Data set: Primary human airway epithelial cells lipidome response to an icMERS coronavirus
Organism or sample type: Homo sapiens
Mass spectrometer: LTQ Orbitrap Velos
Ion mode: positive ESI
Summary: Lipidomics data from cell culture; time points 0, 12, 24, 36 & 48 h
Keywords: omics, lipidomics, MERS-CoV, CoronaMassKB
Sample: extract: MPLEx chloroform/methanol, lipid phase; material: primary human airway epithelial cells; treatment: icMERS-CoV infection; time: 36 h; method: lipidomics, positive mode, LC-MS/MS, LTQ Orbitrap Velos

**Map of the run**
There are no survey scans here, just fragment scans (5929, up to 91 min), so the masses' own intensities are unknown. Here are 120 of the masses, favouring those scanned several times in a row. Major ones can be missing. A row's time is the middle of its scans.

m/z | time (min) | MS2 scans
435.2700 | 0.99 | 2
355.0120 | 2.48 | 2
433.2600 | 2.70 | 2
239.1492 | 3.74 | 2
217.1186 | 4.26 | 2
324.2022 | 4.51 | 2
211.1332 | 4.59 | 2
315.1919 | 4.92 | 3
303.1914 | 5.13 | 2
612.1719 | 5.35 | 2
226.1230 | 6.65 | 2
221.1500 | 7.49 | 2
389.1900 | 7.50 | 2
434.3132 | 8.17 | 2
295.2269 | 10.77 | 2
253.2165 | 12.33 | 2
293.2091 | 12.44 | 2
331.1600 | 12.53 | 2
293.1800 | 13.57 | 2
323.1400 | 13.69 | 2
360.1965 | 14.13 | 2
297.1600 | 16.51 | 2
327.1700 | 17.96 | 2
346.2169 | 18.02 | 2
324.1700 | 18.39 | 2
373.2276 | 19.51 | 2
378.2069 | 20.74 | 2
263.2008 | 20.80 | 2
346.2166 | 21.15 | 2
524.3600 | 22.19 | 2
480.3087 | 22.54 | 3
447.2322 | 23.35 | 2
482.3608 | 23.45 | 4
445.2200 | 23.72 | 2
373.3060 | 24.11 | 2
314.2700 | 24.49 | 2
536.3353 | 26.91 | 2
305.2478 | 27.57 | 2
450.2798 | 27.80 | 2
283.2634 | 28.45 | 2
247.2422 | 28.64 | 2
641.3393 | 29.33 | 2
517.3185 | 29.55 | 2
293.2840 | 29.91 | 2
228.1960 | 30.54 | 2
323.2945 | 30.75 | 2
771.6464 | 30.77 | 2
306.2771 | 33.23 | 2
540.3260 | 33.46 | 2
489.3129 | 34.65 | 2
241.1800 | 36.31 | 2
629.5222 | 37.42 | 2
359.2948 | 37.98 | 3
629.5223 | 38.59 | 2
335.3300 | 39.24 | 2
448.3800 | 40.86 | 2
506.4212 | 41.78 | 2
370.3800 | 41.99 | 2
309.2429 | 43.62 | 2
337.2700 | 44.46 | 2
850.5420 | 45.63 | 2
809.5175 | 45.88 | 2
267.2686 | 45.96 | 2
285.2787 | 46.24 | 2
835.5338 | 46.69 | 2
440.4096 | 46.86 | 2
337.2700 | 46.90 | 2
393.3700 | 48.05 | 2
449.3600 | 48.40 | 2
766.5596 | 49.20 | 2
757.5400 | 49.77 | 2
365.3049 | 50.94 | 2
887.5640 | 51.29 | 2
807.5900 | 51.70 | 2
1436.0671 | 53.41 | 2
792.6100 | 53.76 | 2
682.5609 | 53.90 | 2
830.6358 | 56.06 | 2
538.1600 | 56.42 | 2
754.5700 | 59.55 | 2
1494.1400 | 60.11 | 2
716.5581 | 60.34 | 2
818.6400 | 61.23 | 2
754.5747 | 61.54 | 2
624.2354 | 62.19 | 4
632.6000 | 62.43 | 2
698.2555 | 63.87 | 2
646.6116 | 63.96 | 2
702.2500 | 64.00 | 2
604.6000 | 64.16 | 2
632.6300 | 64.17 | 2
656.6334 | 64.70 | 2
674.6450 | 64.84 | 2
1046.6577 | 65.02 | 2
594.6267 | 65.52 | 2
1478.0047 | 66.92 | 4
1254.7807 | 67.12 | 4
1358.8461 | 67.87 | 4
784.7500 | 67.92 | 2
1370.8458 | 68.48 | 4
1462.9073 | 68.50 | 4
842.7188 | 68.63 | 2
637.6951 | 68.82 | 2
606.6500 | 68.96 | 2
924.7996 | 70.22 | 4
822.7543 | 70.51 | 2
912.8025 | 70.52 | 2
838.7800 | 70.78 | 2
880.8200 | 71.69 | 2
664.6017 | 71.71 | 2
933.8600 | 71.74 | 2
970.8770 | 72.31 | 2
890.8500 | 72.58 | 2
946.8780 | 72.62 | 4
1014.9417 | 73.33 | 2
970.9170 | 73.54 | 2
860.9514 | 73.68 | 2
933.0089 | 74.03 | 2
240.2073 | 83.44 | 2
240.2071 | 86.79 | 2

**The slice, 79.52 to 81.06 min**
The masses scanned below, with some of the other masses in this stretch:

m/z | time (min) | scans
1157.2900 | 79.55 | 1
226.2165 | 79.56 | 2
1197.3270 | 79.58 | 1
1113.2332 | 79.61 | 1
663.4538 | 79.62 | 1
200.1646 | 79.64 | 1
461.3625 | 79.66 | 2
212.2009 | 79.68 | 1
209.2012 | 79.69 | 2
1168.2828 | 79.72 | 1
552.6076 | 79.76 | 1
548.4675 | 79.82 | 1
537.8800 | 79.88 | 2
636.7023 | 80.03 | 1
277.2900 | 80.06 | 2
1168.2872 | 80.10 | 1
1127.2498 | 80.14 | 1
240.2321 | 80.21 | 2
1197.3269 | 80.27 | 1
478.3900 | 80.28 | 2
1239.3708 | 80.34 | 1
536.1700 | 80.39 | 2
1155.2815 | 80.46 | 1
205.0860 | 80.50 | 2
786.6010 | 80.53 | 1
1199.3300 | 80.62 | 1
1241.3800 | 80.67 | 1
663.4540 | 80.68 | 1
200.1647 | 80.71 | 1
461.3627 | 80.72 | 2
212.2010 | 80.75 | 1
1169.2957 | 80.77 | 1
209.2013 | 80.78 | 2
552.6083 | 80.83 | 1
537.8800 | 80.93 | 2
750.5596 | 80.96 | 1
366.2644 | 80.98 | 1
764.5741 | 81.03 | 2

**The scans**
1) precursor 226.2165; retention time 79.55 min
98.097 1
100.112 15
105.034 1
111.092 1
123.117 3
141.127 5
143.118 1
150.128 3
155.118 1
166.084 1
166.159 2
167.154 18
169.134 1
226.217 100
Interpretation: Tentative composition C14H28NO+. The call may need more than this one scan. (p = 0.84)

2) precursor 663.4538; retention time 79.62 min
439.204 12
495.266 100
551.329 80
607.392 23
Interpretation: [M+H]+ of C42H63O4P, probably Tris(2,4-di-tert-butylphenyl)phosphate, CC(C)(C)c1ccc(OP(=O)(Oc2ccc(C(C)(C)C)cc2C(C)(C)C)Oc2ccc(C(C)(C)C)cc2C(C)(C)C)c(C(C)(C)C)c1. (p = 0.80). Class: Organic phosphoric acids and derivatives.
Structure candidates for C42H63O4P [M+H]+, most likely first: Tris(2,4-di-tert-butylphenyl)phosphate, CC(C)(C)c1ccc(OP(=O)(Oc2ccc(C(C)(C)C)cc2C(C)(C)C)Oc2ccc(C(C)(C)C)cc2C(C)(C)C)c(C(C)(C)C)c1, p=0.80; tris(3,5-ditert-butylphenyl) phosphate, CC(C)(C)c1cc(OP(=O)(Oc2cc(C(C)(C)C)cc(C(C)(C)C)c2)Oc2cc(C(C)(C)C)cc(C(C)(C)C)c2)cc(C(C)(C)C)c1, p=0.04; none of these, p=0.16

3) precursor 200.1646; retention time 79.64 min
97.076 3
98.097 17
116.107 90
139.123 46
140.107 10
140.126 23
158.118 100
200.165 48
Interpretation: Fragment formulas: 158.118 C8H16NO2+, 140.107 C8H14NO+, 116.107 C6H14NO+, 98.097 C6H12N+. Ion C11H22NO2+, likely [M+H]+ of C11H21NO2; structure open. (p = 0.74)

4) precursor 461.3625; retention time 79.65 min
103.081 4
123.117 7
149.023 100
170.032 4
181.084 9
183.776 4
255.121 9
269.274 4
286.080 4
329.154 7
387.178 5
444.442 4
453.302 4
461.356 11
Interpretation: Ion C29H49O4+, likely [M+H]+ of C29H48O4; structure open. (p = 0.86). Class: Benzene and substituted derivatives. This scan alone may not settle the call.
Structure candidates for C29H48O4 [M+H]+, most likely first: 1-O-decyl 2-O-undecyl benzene-1,2-dicarboxylate, CCCCCCCCCCCOC(=O)c1ccccc1C(=O)OCCCCCCCCCC, p=0.13; 2-henicosoxycarbonylbenzoic acid, CCCCCCCCCCCCCCCCCCCCCOC(=O)c1ccccc1C(=O)O, p=0.08; none of these, p=0.79

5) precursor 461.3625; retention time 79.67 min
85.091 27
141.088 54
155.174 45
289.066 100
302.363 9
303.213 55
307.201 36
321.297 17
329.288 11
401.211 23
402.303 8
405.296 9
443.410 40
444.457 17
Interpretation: Tentative composition C29H49O4+. This scan alone may not settle the call. Much of the strong signal is not assigned to this ion.

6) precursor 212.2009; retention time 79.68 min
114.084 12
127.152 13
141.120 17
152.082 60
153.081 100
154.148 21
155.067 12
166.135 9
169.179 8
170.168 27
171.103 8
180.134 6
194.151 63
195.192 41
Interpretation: Tentative composition C13H26NO+. Much of the strong signal is not assigned to this ion.

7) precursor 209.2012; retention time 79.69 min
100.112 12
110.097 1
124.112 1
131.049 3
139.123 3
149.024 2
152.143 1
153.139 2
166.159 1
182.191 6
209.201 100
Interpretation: Peaks explained: 182.191 C12H24N+, 100.112 C6H14N+. Ion C13H25N2+, likely [M+H]+ of C13H24N2; structure open. (p = 0.80)

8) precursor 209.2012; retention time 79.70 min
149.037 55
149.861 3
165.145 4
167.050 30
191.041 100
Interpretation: Ion formula C13H25N2+; adduct and structure open. This scan alone may not settle the call. Much of the strong signal is not assigned to this ion.

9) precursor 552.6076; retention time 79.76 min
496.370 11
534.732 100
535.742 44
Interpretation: Tentative composition C37H78NO+.

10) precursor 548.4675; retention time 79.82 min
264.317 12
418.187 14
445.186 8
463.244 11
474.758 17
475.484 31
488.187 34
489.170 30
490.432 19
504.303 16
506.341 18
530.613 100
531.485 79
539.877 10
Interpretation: Tentative composition C34H62NO4+. This scan alone may not settle the call. Much of the strong signal is not assigned to this ion.

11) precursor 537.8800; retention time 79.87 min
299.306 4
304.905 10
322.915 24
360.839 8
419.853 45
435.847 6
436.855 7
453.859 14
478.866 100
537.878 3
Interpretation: Reads as inorganic or metal-containing ion. (p = 0.80)

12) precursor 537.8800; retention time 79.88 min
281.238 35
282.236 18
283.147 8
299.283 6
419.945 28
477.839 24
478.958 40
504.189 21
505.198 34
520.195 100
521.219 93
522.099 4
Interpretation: Reads as inorganic or metal-containing ion. This scan alone may not settle the call. (p = 0.78)

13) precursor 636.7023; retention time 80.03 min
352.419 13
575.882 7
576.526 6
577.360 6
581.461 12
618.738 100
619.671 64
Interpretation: Tentative composition C43H90NO+.

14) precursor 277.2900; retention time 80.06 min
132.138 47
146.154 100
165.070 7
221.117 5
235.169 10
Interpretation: No confident match or formula.

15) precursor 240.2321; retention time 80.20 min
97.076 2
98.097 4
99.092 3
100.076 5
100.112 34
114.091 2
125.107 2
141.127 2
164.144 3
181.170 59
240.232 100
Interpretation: Peaks explained: 100.112 C6H14N+, 100.076 C5H10NO+. Tentative composition C15H30NO+.

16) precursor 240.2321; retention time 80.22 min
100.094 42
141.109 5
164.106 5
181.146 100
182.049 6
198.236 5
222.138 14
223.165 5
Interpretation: Tentative composition C15H30NO+.

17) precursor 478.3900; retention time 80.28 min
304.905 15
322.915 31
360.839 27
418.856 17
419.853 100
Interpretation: Tentative composition C29H52NO4+. This scan alone may not settle the call. Much of the strong signal is not assigned to this ion.

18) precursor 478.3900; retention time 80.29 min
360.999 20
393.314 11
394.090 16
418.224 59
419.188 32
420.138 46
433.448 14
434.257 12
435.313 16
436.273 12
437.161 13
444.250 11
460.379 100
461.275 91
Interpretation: Assigned ions: 460.379 C29H50NO3+, 393.314 C28H41O+. Tentative composition C29H52NO4+. Much of the strong signal is not assigned to this ion.

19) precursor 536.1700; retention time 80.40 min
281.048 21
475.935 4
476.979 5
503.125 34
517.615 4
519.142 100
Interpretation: Reads as siloxane background ion. This scan alone may not settle the call. (p = 0.93)

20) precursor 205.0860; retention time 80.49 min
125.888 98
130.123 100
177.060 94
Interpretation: Tentative composition C12H13O3+.

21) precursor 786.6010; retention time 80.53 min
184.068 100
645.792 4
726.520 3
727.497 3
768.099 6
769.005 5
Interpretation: Ion formula C44H85NO8P+; adduct and structure open. Much of the strong signal is not assigned to this ion.

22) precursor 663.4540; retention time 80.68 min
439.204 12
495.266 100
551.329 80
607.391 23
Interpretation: Peaks explained: 607.391 C38H56O4P+, 551.329 C34H48O4P+, 495.266 C30H40O4P+, 439.204 C26H32O4P+. [M+H]+ of C42H63O4P, probably Tris(2,4-di-tert-butylphenyl)phosphate, CC(C)(C)c1ccc(OP(=O)(Oc2ccc(C(C)(C)C)cc2C(C)(C)C)Oc2ccc(C(C)(C)C)cc2C(C)(C)C)c(C(C)(C)C)c1. (p = 0.80). Class: Organic phosphoric acids and derivatives.
Structure candidates for C42H63O4P [M+H]+, most likely first: Tris(2,4-di-tert-butylphenyl)phosphate, CC(C)(C)c1ccc(OP(=O)(Oc2ccc(C(C)(C)C)cc2C(C)(C)C)Oc2ccc(C(C)(C)C)cc2C(C)(C)C)c(C(C)(C)C)c1, p=0.80; tris(3,5-ditert-butylphenyl) phosphate, CC(C)(C)c1cc(OP(=O)(Oc2cc(C(C)(C)C)cc(C(C)(C)C)c2)Oc2cc(C(C)(C)C)cc(C(C)(C)C)c2)cc(C(C)(C)C)c1, p=0.04; none of these, p=0.16

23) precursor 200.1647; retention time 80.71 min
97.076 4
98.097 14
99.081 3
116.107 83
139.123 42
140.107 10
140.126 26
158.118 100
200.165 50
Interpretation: Peaks explained: 158.118 C8H16NO2+, 116.107 C6H14NO+, 98.097 C6H12N+. Ion C11H22NO2+, likely [M+H]+ of C11H21NO2; structure open. (p = 0.74)

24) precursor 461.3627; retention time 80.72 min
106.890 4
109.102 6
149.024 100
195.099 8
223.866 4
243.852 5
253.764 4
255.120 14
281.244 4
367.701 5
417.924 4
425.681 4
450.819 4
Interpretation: Ion C29H49O4+, likely [M+H]+ of C29H48O4; structure open. (p = 0.91). Class: Benzene and substituted derivatives. This scan alone may not settle the call.
Structure candidates for C29H48O4 [M+H]+, most likely first: 1-O-decyl 2-O-undecyl benzene-1,2-dicarboxylate, CCCCCCCCCCCOC(=O)c1ccccc1C(=O)OCCCCCCCCCC, p=0.22; CCCCCCCCCCCCCCOC(=O)c1ccccc1C(=O)OC(C(C)C)C(C)C, p=0.04; 2-O-heptan-2-yl 1-O-tetradecyl benzene-1,2-dicarboxylate, CCCCCCCCCCCCCCOC(=O)c1ccccc1C(=O)OC(C)CCCCC, p=0.03; 1-O-decyl 2-O-(9-methyldecyl) benzene-1,2-dicarboxylate, CCCCCCCCCCOC(=O)c1ccccc1C(=O)OCCCCCCCCC(C)C, p=0.03; none of these, p=0.68

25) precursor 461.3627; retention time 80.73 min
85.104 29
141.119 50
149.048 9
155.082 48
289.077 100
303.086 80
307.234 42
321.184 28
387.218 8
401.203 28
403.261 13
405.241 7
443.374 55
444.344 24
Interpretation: Ion formula C29H49O4+; adduct and structure open. This scan alone may not settle the call. Much of the strong signal is not assigned to this ion.

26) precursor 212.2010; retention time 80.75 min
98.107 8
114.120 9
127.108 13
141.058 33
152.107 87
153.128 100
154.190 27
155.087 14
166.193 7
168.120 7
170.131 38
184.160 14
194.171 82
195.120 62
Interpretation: Tentative composition C13H26NO+. Much of the strong signal is not assigned to this ion.

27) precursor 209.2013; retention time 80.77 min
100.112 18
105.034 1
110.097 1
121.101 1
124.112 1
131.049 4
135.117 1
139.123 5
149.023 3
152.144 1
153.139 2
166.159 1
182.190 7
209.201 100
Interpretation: Assigned ions: 182.190 C12H24N+, 100.112 C6H14N+. Ion C13H25N2+, likely [M+H]+ of C13H24N2; structure open. (p = 0.80)

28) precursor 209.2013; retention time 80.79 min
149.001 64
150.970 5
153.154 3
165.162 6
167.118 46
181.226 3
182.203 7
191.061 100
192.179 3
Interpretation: Ion formula C13H25N2+; adduct and structure open. This scan alone may not settle the call. Much of the strong signal is not assigned to this ion.

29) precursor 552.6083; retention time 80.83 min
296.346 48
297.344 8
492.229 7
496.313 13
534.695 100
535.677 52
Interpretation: Reads as inorganic or metal-containing ion. This scan alone may not settle the call. (p = 0.74)

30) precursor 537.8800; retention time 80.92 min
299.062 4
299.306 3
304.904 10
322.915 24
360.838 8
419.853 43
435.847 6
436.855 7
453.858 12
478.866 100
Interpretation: Reads as inorganic or metal-containing ion. (p = 0.80)

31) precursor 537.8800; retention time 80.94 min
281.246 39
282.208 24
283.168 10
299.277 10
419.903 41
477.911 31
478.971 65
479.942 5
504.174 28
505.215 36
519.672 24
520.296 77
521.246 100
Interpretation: Reads as inorganic or metal-containing ion. This scan alone may not settle the call. (p = 0.78)

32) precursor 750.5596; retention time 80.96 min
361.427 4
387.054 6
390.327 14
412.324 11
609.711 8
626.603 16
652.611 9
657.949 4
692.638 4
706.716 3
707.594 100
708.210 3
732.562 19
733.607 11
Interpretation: Tentative formulas, best first: C40H81NO9P+ 0.10.

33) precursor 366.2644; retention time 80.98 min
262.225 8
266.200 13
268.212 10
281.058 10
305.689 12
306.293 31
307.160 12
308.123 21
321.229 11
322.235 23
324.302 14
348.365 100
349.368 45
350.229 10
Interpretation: Tentative composition C21H36NO4+. This scan alone may not settle the call. Much of the strong signal is not assigned to this ion.

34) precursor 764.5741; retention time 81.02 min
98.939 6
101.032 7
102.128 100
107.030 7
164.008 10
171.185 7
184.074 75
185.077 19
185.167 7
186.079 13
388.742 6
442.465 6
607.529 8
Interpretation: Small ions: 171.185 C10H23N2+, 102.128 C6H16N+.

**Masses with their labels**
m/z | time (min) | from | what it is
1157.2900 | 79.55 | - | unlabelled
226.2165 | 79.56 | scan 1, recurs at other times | tentatively C14H28NO+ (perhaps background, or a peak's tail)
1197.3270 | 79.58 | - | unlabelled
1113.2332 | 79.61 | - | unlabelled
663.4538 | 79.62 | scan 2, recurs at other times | likely Tris(2,4-di-tert-butylphenyl)phosphate, C42H63O4P [M+H]+, usually a lab contaminant (perhaps background, or a peak's tail)
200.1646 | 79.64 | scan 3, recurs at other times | probably C11H21NO2 [M+H]+ (perhaps background, or a peak's tail)
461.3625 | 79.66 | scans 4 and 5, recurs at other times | probably C29H48O4 [M+H]+ (perhaps background, or a peak's tail)
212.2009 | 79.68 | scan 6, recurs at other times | tentatively C13H26NO+ (the spectrum may be mixed) (perhaps background, or a peak's tail)
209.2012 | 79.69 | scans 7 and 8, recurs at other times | probably C13H24N2 [M+H]+ (perhaps background, or a peak's tail)
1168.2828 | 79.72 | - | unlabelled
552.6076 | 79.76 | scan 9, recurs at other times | tentatively C37H78NO+ (perhaps background, or a peak's tail)
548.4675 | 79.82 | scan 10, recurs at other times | tentatively C34H62NO4+ (the spectrum may be mixed) (perhaps background, or a peak's tail)
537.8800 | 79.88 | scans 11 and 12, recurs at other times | probably an inorganic or metal-containing ion (perhaps background, or a peak's tail)
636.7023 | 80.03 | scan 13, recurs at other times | tentatively C43H90NO+ (perhaps background, or a peak's tail)
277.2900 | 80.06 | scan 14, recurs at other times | unlabelled (perhaps background, or a peak's tail)
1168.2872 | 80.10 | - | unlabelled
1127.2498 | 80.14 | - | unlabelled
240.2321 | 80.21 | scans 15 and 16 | tentatively C15H30NO+
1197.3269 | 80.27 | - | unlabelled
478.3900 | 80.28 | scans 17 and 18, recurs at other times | tentatively C29H52NO4+ (the spectrum may be mixed) (perhaps background, or a peak's tail)
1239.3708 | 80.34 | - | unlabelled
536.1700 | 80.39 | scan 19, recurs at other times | probably a siloxane background ion (perhaps background, or a peak's tail)
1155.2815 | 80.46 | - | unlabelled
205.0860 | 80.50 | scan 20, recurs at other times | tentatively C12H13O3+ (perhaps background, or a peak's tail)
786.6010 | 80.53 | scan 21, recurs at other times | probably C44H85NO8P+ (the spectrum may be mixed) (perhaps background, or a peak's tail)
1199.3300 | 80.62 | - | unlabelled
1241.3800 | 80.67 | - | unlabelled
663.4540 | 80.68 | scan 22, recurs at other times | likely Tris(2,4-di-tert-butylphenyl)phosphate, C42H63O4P [M+H]+, usually a lab contaminant (perhaps background, or a peak's tail)
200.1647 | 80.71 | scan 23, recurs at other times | probably C11H21NO2 [M+H]+ (perhaps background, or a peak's tail)
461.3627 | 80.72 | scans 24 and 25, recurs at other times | probably C29H48O4 [M+H]+ (perhaps background, or a peak's tail)
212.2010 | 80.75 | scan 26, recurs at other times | tentatively C13H26NO+ (the spectrum may be mixed) (perhaps background, or a peak's tail)
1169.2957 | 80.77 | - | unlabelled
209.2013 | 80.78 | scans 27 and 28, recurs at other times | probably C13H24N2 [M+H]+ (perhaps background, or a peak's tail)
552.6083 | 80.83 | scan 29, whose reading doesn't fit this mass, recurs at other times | unlabelled (perhaps background, or a peak's tail)
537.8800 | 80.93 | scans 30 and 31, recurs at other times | probably an inorganic or metal-containing ion (perhaps background, or a peak's tail)
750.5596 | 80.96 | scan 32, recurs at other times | unlabelled (perhaps background, or a peak's tail)
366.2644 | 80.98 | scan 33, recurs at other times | tentatively C21H36NO4+ (the spectrum may be mixed) (perhaps background, or a peak's tail)
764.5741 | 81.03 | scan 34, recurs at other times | unlabelled (perhaps background, or a peak's tail)